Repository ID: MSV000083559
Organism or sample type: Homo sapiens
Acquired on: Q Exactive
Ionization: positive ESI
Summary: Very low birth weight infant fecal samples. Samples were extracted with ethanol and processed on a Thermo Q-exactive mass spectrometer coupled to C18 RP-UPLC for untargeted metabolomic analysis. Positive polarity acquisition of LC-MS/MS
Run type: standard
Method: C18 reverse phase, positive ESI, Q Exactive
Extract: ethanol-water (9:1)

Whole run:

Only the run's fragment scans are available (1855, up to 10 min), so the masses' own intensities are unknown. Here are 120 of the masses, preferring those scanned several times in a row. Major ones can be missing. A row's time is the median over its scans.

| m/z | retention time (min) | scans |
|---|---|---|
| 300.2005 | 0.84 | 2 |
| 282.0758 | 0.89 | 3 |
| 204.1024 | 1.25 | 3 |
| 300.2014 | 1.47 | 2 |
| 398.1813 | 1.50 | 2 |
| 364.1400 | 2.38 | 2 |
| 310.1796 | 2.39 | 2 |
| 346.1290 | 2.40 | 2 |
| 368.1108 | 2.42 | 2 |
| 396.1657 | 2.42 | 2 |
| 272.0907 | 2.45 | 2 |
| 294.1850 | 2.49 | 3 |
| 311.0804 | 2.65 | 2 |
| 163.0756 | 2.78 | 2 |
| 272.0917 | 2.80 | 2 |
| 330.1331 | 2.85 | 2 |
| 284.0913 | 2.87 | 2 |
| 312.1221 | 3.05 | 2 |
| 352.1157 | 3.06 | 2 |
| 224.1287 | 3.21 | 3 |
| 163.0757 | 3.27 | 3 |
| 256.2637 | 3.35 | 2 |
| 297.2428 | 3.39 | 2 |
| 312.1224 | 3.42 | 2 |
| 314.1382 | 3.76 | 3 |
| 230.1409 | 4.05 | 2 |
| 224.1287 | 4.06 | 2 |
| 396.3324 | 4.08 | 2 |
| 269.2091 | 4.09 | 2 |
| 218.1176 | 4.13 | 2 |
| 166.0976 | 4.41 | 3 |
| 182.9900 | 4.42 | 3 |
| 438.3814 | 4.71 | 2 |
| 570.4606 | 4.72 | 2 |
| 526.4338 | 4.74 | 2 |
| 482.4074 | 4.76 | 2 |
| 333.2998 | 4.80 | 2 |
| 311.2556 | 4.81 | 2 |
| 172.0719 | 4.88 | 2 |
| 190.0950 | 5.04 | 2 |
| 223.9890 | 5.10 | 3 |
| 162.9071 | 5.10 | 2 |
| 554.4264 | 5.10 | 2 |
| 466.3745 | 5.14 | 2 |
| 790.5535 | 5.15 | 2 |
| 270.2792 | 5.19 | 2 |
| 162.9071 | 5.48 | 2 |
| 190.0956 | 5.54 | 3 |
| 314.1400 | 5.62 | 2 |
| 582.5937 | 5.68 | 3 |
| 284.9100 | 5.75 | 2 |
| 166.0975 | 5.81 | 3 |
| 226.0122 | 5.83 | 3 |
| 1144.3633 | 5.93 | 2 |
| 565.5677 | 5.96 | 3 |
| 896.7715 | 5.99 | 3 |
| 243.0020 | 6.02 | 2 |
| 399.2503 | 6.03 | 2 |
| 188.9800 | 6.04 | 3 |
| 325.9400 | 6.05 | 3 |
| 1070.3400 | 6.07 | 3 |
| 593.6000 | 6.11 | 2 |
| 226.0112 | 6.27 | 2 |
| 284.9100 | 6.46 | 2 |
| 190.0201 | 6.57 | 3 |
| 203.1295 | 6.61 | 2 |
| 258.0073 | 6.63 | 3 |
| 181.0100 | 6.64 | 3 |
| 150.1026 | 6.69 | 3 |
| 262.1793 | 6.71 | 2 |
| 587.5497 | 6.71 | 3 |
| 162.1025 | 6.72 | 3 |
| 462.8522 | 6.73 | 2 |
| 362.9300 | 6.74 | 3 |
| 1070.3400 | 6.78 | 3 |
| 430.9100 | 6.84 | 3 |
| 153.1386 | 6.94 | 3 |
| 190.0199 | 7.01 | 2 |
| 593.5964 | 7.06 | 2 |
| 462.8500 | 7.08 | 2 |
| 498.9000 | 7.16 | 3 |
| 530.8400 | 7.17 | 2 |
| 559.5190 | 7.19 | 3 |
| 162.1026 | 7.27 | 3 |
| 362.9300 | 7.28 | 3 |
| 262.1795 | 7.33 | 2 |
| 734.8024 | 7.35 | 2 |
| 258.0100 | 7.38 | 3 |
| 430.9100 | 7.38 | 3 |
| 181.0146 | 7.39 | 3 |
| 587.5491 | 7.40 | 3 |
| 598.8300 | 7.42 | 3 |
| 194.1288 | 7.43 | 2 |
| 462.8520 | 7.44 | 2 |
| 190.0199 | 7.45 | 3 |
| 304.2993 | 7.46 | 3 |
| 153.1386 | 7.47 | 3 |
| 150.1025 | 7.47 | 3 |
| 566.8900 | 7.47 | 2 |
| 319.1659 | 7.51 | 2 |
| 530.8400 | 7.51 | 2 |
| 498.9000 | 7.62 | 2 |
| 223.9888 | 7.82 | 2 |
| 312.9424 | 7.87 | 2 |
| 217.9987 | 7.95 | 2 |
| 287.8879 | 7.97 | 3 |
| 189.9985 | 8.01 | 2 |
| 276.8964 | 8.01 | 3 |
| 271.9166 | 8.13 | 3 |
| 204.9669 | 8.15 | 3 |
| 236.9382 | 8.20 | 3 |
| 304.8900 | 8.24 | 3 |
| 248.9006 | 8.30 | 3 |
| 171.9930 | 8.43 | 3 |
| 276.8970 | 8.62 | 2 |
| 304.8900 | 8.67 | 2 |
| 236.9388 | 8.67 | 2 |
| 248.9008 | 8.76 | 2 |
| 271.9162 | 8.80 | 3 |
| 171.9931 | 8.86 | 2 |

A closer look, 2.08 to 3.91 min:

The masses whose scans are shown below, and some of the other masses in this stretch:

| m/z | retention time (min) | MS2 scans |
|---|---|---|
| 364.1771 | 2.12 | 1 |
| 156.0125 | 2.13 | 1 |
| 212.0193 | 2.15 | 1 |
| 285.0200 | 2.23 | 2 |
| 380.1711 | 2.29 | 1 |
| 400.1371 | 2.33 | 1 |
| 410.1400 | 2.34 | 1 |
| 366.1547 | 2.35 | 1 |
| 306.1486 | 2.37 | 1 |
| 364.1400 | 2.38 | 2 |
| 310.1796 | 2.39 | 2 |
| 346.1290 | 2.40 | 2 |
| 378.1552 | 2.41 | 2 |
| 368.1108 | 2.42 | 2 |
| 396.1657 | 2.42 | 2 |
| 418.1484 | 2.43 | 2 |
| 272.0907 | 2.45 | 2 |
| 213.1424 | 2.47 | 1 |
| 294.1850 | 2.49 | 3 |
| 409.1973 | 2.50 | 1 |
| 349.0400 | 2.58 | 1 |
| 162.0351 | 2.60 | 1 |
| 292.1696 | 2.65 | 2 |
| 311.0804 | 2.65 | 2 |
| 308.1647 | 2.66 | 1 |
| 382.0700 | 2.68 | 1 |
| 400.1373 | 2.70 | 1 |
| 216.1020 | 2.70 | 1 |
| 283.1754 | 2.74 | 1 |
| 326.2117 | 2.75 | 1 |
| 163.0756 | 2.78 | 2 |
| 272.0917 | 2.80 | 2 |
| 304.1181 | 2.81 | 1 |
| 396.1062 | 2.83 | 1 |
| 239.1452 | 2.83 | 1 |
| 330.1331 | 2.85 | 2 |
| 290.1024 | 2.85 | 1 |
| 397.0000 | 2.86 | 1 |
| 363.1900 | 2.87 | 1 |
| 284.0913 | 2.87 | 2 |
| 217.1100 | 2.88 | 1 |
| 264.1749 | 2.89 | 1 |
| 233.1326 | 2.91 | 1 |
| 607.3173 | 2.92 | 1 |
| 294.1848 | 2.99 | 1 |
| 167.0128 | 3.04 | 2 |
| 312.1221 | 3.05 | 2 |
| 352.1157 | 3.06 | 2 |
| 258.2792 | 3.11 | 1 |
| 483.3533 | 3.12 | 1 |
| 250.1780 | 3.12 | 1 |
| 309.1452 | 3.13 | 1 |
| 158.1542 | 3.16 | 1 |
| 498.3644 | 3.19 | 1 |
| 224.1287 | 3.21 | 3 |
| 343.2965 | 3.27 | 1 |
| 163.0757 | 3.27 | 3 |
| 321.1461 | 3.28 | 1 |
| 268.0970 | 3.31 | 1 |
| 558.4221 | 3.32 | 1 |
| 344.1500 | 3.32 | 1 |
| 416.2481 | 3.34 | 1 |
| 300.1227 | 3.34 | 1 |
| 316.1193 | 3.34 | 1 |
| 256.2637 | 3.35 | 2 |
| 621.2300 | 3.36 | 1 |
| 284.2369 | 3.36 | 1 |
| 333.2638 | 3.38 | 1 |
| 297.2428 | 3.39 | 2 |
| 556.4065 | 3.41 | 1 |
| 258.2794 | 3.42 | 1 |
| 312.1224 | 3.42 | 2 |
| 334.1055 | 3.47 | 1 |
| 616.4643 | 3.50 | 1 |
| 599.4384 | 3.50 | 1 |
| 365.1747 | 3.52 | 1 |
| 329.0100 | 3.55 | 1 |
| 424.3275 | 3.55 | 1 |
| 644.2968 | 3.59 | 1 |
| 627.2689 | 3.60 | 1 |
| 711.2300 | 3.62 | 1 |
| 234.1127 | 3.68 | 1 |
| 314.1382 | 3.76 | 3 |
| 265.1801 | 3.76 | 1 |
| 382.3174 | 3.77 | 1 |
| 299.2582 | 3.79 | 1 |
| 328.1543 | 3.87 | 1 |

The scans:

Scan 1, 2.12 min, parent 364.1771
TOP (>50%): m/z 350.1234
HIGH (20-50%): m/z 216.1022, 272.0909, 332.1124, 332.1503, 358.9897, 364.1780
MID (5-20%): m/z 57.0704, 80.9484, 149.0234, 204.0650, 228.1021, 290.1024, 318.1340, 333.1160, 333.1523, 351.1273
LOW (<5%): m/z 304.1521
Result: Mass differences fit CH4O to 332.1503. Low-mass fragments fit 57.0704 C4H9+.

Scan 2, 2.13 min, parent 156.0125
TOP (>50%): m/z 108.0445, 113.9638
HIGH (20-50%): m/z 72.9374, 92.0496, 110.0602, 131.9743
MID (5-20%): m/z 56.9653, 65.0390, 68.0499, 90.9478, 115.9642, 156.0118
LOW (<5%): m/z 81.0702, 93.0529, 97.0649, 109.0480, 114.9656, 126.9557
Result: Low-mass fragments fit 108.0445 C6H6NO+, 92.0496 C6H6N+, 68.0499 C4H6N+, 65.0390 C5H5+.

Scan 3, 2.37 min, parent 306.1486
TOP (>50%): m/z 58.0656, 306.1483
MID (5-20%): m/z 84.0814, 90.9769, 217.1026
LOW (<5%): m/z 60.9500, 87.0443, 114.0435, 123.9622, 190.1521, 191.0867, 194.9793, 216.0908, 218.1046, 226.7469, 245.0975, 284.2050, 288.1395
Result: Ion formula probably C20H20NO2+. This ion alone may not settle the call. Confidence 0.60.
Assigned peaks: 306.1483 C20H20NO2+ precursor; 288.1395 C20H18NO+ loss of H2O; 87.0443 C4H7O2+; 84.0814 C5H10N+; 58.0656 C3H8N+

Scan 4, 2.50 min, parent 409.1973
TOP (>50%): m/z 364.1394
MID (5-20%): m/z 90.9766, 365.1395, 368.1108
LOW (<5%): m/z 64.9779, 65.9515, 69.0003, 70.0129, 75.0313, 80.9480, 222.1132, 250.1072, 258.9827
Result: Tentative formulas, best first: C20H29N2O7+ 0.13. Mass differences fit C2H7N to 364.1394.

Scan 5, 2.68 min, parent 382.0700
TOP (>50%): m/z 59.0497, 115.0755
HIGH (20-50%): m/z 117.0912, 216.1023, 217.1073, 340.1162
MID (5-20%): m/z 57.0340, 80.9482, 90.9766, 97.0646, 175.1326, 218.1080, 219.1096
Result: Low-mass fragments fit 117.0912 C6H13O2+, 115.0755 C6H11O2+, 59.0497 C3H7O+, 57.0340 C3H5O+.

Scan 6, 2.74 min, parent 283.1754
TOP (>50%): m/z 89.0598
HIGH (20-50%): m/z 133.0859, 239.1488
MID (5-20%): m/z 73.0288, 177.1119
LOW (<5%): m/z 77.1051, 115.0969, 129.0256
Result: Likely Hexaethylene glycol, OCCOCCOCCOCCOCCOCCO or a close isomer (C12H26O7, [M+H]+). Confidence 0.85. Likely class: Organooxygen compounds.
Assigned peaks: 239.1488 C10H23O6+ loss of C2H4O; 177.1119 C8H17O4+; 133.0859 C6H13O3+; 89.0598 C4H9O2+; 73.0288 C3H5O2+
Structure candidates for C12H26O7 [M+H]+, most likely first: Hexaethylene glycol, OCCOCCOCCOCCOCCOCCO: 43%; other: 57%

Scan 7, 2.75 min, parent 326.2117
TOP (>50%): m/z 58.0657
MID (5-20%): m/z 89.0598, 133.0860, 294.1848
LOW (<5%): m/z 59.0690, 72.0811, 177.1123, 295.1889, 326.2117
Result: Ion formula probably C21H28NO2+. Confidence 0.68.
Assigned peaks: 326.2117 C21H28NO2+ precursor; 294.1848 C20H24NO+ loss of CH4O; 58.0657 C3H8N+

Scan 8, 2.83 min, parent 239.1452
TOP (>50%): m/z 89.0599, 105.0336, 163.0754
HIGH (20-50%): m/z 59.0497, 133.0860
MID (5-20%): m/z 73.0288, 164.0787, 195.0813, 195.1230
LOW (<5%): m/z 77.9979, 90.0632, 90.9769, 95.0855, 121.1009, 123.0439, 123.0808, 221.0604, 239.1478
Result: Low-mass fragments fit 59.0497 C3H7O+.

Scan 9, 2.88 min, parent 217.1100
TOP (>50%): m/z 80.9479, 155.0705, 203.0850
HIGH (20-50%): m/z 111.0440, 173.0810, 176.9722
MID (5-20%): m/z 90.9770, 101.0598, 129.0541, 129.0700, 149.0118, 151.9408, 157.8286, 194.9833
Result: Not annotated.

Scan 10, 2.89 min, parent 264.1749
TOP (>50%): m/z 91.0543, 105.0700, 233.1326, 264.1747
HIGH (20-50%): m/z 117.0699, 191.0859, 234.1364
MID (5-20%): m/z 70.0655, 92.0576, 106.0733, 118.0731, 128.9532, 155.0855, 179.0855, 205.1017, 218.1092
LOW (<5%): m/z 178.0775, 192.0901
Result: [M+H]+ of C19H21N, probably Nortriptyline, CNCCC=C1c2ccccc2CCc2ccccc21. Confidence 0.74. Likely class: Dibenzocycloheptenes.
Assigned peaks: 264.1747 C19H22N+ precursor; 233.1326 C18H17+ loss of CH5N; 218.1092 C17H14+•; 205.1017 C16H13+ (piece *C=C1c2ccccc2CCc2ccccc21); 191.0859 C15H11+ loss of C4H11N; 179.0855 C14H11+ loss of C5H11N; 155.0855 C12H11+; 117.0699 C9H9+; 105.0700 C8H9+; 91.0543 C7H7+ benzyl/tropylium; 70.0655 C4H8N+
Structure candidates for C19H21N [M+H]+, most likely first: Nortriptyline, CNCCC=C1c2ccccc2CCc2ccccc21: 74%; other: 26%

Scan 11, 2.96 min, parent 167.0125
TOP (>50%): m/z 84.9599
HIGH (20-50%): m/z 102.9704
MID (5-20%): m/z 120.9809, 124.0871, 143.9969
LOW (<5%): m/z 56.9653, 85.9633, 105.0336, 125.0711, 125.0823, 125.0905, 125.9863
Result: Probably not a sample metabolite as such: calcium adduct ion, CaC5H7N2O2+. Confidence 0.89.

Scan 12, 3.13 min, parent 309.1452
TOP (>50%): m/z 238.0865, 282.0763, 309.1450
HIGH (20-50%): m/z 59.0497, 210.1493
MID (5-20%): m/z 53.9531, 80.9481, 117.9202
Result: Ion formula probably C18H22NaO3+. This ion alone may not settle the call.

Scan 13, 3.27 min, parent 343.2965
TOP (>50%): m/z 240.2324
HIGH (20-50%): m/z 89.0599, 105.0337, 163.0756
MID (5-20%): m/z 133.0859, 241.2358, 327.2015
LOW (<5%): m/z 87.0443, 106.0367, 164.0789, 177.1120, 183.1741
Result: The ion is C19H39N2O3+. Confidence 1.00.
Assigned peaks: 240.2324 C15H30NO+; 163.0756 C10H11O2+; 105.0337 C7H5O+; 87.0443 C4H7O2+

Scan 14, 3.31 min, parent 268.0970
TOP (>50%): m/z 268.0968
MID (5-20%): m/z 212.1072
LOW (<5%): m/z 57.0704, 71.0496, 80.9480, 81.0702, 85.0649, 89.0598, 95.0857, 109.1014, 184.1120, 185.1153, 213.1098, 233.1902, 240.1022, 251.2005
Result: The ion is C16H14NO3+. Confidence 0.99.
Assigned peaks: 268.0968 C16H14NO3+ precursor; 240.1022 C15H14NO2+ loss of CO; 212.1072 C14H14NO+ loss of C2O2; 184.1120 C13H14N+ loss of C3O3; 81.0702 C6H9+

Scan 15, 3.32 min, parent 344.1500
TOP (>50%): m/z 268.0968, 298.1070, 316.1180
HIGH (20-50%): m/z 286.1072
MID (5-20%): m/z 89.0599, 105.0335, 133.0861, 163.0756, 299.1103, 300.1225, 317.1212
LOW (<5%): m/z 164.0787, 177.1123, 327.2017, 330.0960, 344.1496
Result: Ion C19H22NO5+, likely [M+H]+ of C19H21NO5; structure open. Confidence 0.87.
Assigned peaks: 344.1496 C19H22NO5+ precursor; 316.1180 C17H18NO5+ loss of C2H4; 300.1225 C17H18NO4+ loss of C2H4O; 298.1070 C17H16NO4+ loss of C2H6O; 286.1072 C16H16NO4+ loss of C3H6O; 268.0968 C16H14NO3+ loss of C3H8O2; 163.0756 C10H11O2+; 105.0335 C7H5O+

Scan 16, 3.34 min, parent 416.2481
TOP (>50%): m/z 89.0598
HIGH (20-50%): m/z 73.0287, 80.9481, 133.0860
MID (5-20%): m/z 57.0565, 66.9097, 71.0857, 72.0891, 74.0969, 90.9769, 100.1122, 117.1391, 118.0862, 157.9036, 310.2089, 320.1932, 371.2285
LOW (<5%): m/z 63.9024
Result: Ion C17H38NO10+, likely [M+NH4]+ of C17H34O10; structure open. Confidence 0.85.
Assigned peaks: 371.2285 C16H35O9+ loss of CH3NO; 133.0860 C6H13O3+; 89.0598 C4H9O2+; 73.0287 C3H5O2+; 71.0857 C5H11+
Structure candidates for C17H34O10 [M+NH4]+, most likely first: O=COCCOCCOCCOCCOCCOCCOCCOCCO (in silico): 21%; other: 79%

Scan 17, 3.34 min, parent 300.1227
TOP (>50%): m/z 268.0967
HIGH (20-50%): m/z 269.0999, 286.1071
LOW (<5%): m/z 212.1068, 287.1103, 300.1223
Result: Ion C17H18NO4+, likely [M+H]+ of C17H17NO4; structure open. Confidence 0.99.
Assigned peaks: 300.1223 C17H18NO4+ precursor; 286.1071 C16H16NO4+ loss of CH2; 268.0967 C16H14NO3+ loss of CH4O
Structure candidates for C17H17NO4 [M+H]+, most likely first: COC(=O)c1cc2cc3c4c(c2oc1=O)CCCN4CCC3 (in silico): 20%; other: 80%

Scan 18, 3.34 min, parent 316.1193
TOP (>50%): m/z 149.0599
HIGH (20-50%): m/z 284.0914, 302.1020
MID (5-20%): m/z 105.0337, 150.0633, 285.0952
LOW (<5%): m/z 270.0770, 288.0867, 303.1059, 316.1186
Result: Ion C17H18NO5+, likely [M+H]+ of C17H17NO5; structure open. Confidence 0.84.
Assigned peaks: 316.1186 C17H18NO5+ precursor; 302.1020 C16H16NO5+ loss of CH2; 288.0867 C15H14NO5+ loss of C2H4; 284.0914 C16H14NO4+ loss of CH4O; 149.0599 C9H9O2+; 105.0337 C7H5O+

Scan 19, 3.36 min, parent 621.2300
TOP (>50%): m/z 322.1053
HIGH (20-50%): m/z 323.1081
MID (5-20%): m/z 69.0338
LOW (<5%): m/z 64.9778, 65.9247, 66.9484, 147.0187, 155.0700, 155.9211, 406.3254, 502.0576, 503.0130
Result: Ion formula probably C33H34N4NaO7+. This ion alone may not settle the call. Confidence 0.56.
Assigned peaks: 322.1053 C17H17NNaO4+; 69.0338 C4H5O+

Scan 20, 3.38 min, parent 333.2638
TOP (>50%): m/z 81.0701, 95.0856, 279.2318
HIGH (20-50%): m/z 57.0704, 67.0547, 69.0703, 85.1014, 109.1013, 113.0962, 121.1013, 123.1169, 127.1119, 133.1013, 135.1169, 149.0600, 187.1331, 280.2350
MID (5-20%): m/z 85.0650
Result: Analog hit: FA 18:1;O2 | [M+H]+ | delta +18.0106 | +H2O. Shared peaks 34, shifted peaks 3. Ion formula C18H37O5+. Probably water added: a hydrated form, or a less dehydrated ion of the same compound; the site is not known. The formula is firmer than the structure.
Assigned peaks: 279.2318 C18H31O2+ loss of 3 H2O; 187.1331 C10H19O3+; 135.1169 C10H15+; 133.1013 C10H13+; 127.1119 C8H15O+; 123.1169 C9H15+; 121.1013 C9H13+; 113.0962 C7H13O+; 109.1013 C8H13+; 95.0856 C7H11+; 85.1014 C6H13+; 85.0650 C5H9O+; 81.0701 C6H9+; 69.0703 C5H9+; 67.0547 C5H7+; 57.0704 C4H9+

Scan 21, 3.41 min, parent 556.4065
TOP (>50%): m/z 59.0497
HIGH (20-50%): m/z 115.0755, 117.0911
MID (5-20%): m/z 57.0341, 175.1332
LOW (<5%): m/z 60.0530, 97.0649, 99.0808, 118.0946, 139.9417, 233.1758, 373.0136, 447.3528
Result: Ion C27H58NO10+, likely [M+NH4]+ of C27H54O10; structure open. Confidence 0.95.
Assigned peaks: 175.1332 C9H19O3+; 117.0911 C6H13O2+; 115.0755 C6H11O2+; 59.0497 C3H7O+; 57.0341 C3H5O+
Structure candidates for C27H54O10 [M+NH4]+, most likely first: CC(O)COC(C)COC(C)COC(C)COC(C)COC(C)COC(C)COC(C)COCC1CO1 (in silico): 11%; CC(CO)OCC(C)OCC(C)OCC(C)OCC(C)OCC(C)OCC(C)OCC(C)OCC1CO1 (in silico): 3%; other: 86%

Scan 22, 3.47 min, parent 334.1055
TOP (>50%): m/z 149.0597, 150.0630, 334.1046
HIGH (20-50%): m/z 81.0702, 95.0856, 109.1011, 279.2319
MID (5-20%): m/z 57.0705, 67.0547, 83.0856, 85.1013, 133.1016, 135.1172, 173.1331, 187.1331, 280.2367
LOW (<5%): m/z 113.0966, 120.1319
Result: Ion C18H17NNaO4+, likely [M+Na]+ of C18H17NO4; structure open. This ion alone may not settle the call. Confidence 0.90.
Assigned peaks: 334.1046 C18H17NNaO4+ precursor; 149.0597 C9H9O2+; 133.1016 C10H13+; 109.1011 C8H13+; 95.0856 C7H11+; 83.0856 C6H11+; 81.0702 C6H9+; 67.0547 C5H7+; 57.0705 C4H9+

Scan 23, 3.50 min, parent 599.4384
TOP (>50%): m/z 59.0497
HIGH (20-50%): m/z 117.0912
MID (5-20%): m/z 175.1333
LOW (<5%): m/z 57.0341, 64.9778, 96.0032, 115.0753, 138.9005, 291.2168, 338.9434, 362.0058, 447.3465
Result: [M+H]+ of PPG (10) (C30H62O11); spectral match. CC(COC(C)COC(C)COC(C)CO)OCC(C)OCC(C)OCC(C)OCC(C)OCC(C)OCC(C)O.
Assigned peaks: 175.1333 C9H19O3+; 117.0912 C6H13O2+; 115.0753 C6H11O2+; 59.0497 C3H7O+; 57.0341 C3H5O+

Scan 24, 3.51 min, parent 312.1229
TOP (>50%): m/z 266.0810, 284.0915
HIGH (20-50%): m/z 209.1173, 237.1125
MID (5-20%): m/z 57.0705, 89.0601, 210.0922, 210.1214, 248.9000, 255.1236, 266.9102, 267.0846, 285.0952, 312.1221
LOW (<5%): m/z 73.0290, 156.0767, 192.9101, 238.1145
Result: Elutes with scan 22, and the two masses fit one molecule, C18H17NO4, as [M+Na]+ there and [M+H]+ here. So this ion is probably C18H18NO4+.
Assigned peaks: 312.1221 C18H18NO4+ precursor; 284.0915 C16H14NO4+ loss of C2H4; 266.0810 C16H12NO3+ loss of C2H6O; 210.0922 C14H12NO+; 57.0705 C4H9+

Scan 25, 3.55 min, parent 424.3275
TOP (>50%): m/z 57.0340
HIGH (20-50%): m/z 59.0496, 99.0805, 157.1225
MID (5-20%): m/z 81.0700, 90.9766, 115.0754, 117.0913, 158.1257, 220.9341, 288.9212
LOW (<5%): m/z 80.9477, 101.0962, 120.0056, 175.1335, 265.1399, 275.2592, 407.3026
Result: Ion C21H46NO7+, likely [M+NH4]+ of C21H42O7; structure open. Confidence 0.94.
Assigned peaks: 157.1225 C9H17O2+; 117.0913 C6H13O2+; 115.0754 C6H11O2+; 101.0962 C6H13O+; 99.0805 C6H11O+; 81.0700 C6H9+; 59.0496 C3H7O+; 57.0340 C3H5O+
Structure candidates for C21H42O7 [M+NH4]+, most likely first: C=CCOCC(C)OCC(C)OCC(C)OCC(C)OCC(C)OCC(C)O: 48%; C=CCOC(C)COC(C)COC(C)COC(C)COC(C)COC(C)CO (in silico): 4%; other: 48%

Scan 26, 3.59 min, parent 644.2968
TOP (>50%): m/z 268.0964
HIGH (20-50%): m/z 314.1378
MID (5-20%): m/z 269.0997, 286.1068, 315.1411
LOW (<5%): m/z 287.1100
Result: [2M+NH4]+ of C18H19NO4, probably Coumarin 314, CCOC(=O)c1cc2cc3c4c(c2oc1=O)CCCN4CCC3. This ion alone may not settle the call. Confidence 0.83.
Assigned peaks: 314.1378 C18H20NO4+; 286.1068 C16H16NO4+ (piece *OC(=O)c1cc2cc3c4c(c2oc1=O)CCCN4CCC3); 268.0964 C16H14NO3+ (piece *C(=O)c1cc2cc3c4c(c2oc1=O)CCCN4CCC3)

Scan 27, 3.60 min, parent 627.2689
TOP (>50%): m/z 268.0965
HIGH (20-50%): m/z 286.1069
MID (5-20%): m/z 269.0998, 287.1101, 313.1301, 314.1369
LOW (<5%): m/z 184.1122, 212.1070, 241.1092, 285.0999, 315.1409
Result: Comes out with scan 26, and the two masses fit one molecule, C18H19NO4, as [2M+NH4]+ there and [2M+H]+ here. The ion is then C36H39N2O8+.
Assigned peaks: 314.1369 C15H22O7+•; 313.1301 C18H19NO4+•; 286.1069 C16H16NO4+; 268.0965 C16H14NO3+

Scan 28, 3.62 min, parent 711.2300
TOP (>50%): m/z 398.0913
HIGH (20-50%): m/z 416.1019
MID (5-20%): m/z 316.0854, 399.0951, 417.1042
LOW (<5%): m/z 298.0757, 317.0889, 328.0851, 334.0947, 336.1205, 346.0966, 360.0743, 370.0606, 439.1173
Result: Unassigned.

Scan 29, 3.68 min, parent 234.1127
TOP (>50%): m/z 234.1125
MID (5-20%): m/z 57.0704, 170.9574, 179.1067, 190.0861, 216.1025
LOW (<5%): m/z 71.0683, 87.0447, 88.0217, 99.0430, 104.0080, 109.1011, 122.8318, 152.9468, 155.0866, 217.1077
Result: The ion is C13H16NO3+. Confidence 0.97.
Assigned peaks: 234.1125 C13H16NO3+ precursor; 216.1025 C13H14NO2+ loss of H2O; 190.0861 C11H12NO2+ loss of C2H4O; 179.1067 C11H15O2+ loss of C2HNO; 155.0866 C12H11+ loss of CH5NO3; 109.1011 C8H13+; 87.0447 C4H7O2+; 57.0704 C4H9+

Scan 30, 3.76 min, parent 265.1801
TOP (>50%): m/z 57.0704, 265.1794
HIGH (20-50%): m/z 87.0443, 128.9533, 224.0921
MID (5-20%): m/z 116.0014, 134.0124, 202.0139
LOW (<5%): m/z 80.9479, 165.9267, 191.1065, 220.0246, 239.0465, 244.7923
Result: The ion is C16H25O3+. This scan alone may not settle the call. Confidence 0.95.
Assigned peaks: 265.1794 C16H25O3+ precursor; 191.1065 C12H15O2+ loss of C4H10O; 87.0443 C4H7O2+; 57.0704 C4H9+

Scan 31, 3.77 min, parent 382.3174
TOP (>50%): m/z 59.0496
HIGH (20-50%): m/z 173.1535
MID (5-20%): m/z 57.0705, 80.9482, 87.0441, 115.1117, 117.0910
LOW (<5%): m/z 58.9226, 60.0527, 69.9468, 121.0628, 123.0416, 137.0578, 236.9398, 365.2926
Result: Ion C19H44NO6+, likely [M+NH4]+ of C19H40O6; structure open. Confidence 0.97.
Assigned peaks: 173.1535 C10H21O2+; 117.0910 C6H13O2+; 115.1117 C7H15O+; 87.0441 C4H7O2+; 59.0496 C3H7O+; 57.0705 C4H9+
Structure candidates for C19H40O6 [M+NH4]+, most likely first: 5,8,11,14-tetramethyl-4,7,10,13,16-pentaoxaicosan-2-ol, CCCCOCC(C)OCC(C)OCC(C)OCC(C)OCC(C)O: 21%; CCCCOC(C)COC(C)COC(C)COC(C)COC(C)CO: 10%; CC(C)COC(C)COC(C)COC(C)COC(C)COC(C)CO: 6%; other: 63%

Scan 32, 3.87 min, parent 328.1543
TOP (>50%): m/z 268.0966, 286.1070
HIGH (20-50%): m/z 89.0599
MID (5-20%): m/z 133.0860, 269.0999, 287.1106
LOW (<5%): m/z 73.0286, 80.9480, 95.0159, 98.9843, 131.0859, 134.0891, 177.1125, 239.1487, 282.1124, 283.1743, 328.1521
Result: Ion C19H22NO4+, likely [M+H]+ of C19H21NO4; structure open. Confidence 0.97.
Assigned peaks: 328.1521 C19H22NO4+ precursor; 286.1070 C16H16NO4+ loss of C3H6; 268.0966 C16H14NO3+ loss of C3H8O
Structure candidates for C19H21NO4 [M+H]+, most likely first: CC(C)OC(=O)c1cc2cc3c4c(c2oc1=O)CCCN4CCC3: 46%; CCCOC(=O)c1cc2cc3c4c(c2oc1=O)CCCN4CCC3 (in silico): 3%; other: 51%

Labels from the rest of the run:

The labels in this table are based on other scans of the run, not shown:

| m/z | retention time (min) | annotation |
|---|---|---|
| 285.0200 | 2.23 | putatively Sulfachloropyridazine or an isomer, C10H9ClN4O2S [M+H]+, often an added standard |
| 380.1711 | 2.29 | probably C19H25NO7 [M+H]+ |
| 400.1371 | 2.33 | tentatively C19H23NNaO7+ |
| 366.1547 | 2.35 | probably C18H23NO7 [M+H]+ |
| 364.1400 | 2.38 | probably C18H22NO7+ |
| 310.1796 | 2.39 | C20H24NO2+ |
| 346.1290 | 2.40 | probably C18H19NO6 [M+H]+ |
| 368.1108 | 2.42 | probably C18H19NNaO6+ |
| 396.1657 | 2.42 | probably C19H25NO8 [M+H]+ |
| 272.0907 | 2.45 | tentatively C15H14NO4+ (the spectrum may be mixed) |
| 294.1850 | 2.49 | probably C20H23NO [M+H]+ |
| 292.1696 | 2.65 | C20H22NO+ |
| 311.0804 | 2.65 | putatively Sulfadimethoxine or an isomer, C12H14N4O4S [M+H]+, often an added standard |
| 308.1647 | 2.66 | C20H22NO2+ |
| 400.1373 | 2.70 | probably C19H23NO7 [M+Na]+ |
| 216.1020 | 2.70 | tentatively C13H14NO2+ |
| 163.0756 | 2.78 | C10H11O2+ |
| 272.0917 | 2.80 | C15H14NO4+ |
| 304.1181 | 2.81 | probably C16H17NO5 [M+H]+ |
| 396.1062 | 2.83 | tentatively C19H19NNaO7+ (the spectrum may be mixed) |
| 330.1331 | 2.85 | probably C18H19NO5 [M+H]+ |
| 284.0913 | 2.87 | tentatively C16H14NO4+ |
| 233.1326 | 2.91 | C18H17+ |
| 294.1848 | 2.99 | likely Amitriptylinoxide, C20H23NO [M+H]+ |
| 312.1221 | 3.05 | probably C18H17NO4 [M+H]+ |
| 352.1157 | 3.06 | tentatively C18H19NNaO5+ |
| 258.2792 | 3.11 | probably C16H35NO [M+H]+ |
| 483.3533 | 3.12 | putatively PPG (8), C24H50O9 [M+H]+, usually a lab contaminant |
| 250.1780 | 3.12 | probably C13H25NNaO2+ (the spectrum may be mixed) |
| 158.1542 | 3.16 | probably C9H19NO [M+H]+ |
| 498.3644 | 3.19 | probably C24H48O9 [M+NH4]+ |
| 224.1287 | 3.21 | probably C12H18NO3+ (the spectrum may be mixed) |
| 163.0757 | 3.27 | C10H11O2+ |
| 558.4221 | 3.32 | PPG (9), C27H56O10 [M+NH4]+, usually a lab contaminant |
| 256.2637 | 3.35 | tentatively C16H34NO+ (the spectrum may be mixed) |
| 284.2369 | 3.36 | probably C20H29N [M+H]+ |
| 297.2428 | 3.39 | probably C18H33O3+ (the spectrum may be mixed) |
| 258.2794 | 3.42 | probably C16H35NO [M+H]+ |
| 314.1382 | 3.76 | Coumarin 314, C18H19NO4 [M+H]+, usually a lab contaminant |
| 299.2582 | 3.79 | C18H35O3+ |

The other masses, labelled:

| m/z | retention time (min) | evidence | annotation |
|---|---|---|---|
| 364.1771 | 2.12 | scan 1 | unknown |
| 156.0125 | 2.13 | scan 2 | unknown |
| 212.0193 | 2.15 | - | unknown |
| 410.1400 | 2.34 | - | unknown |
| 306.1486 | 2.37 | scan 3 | tentatively C20H20NO2+ |
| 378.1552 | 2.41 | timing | probably [M+H-H2O]+ of the molecule that gives 396.1657 (C19H25NO8) |
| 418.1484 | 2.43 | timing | probably [M+Na]+ of the molecule that gives 396.1657 (C19H25NO8) |
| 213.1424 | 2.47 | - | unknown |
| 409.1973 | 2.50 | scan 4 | unknown |
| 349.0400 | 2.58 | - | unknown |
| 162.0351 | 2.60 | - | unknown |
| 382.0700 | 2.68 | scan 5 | unknown |
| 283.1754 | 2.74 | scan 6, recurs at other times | likely Hexaethylene glycol or an isomer, C12H26O7 [M+H]+, usually a lab contaminant (perhaps background, or a peak's tail) |
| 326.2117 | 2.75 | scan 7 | tentatively C21H28NO2+ |
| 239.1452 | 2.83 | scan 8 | unknown |
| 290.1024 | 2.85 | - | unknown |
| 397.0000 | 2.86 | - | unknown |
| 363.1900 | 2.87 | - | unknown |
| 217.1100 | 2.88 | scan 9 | unknown |
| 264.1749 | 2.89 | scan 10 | likely Nortriptyline, C19H21N [M+H]+ |
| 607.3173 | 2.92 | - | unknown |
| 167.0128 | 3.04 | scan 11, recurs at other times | probably a calcium adduct ion (perhaps background, or a peak's tail) |
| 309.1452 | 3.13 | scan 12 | tentatively C18H22NaO3+ |
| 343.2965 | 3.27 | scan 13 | C19H39N2O3+ |
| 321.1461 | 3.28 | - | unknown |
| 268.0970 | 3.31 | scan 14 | C16H14NO3+ |
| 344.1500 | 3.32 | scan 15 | probably C19H21NO5 [M+H]+ |
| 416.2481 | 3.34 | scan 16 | probably C17H34O10 [M+NH4]+ |
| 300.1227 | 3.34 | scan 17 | probably C17H17NO4 [M+H]+ |
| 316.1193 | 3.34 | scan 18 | probably C17H17NO5 [M+H]+ |
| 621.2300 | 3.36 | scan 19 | tentatively C33H34N4NaO7+ |
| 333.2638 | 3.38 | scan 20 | C18H37O5+ |
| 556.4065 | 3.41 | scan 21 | probably C27H54O10 [M+NH4]+ |
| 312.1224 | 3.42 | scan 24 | probably C18H17NO4 [M+H]+ |
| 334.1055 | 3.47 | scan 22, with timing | probably [M+Na]+ of the molecule that gives 312.1224 (C18H17NO4) |
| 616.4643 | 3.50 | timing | probably [M+NH4]+ of the molecule that gives 599.4384 (putatively PPG (10)), usually a lab contaminant |
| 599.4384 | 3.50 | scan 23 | putatively PPG (10), C30H62O11 [M+H]+, usually a lab contaminant |
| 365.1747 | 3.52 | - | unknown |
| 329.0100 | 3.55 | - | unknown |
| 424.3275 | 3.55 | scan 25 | probably C21H42O7 [M+NH4]+ |
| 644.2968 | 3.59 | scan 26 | likely Coumarin 314, C18H19NO4 [2M+NH4]+, usually a lab contaminant |
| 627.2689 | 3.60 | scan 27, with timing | probably [2M+H]+ of the molecule that gives 644.2968 (likely Coumarin 314), usually a lab contaminant |
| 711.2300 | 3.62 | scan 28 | unknown |
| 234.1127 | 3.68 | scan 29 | C13H16NO3+ |
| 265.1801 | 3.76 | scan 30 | probably C16H25O3+ |
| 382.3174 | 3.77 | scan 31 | probably C19H40O6 [M+NH4]+ |
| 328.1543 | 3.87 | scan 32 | probably C19H21NO4 [M+H]+ |

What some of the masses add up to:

- At 2.42 min, 3 masses probably come from one molecule, C19H25NO8: 396.1657 [M+H]+, 418.1484 [M+Na]+ and 378.1552 [M+H-H2O]+.
- At 3.42 min, 2 masses probably come from one molecule, C18H17NO4: 312.1224 [M+H]+ and 334.1055 [M+Na]+.
- At 3.50 min, 2 masses probably come from one molecule, putatively PPG (10) (C30H62O11), usually a lab contaminant: 599.4384 [M+H]+ and 616.4643 [M+NH4]+.
- At 3.59 min, 2 masses probably come from one molecule, likely Coumarin 314 (C18H19NO4), usually a lab contaminant: 644.2968 [2M+NH4]+ and 627.2689 [2M+H]+.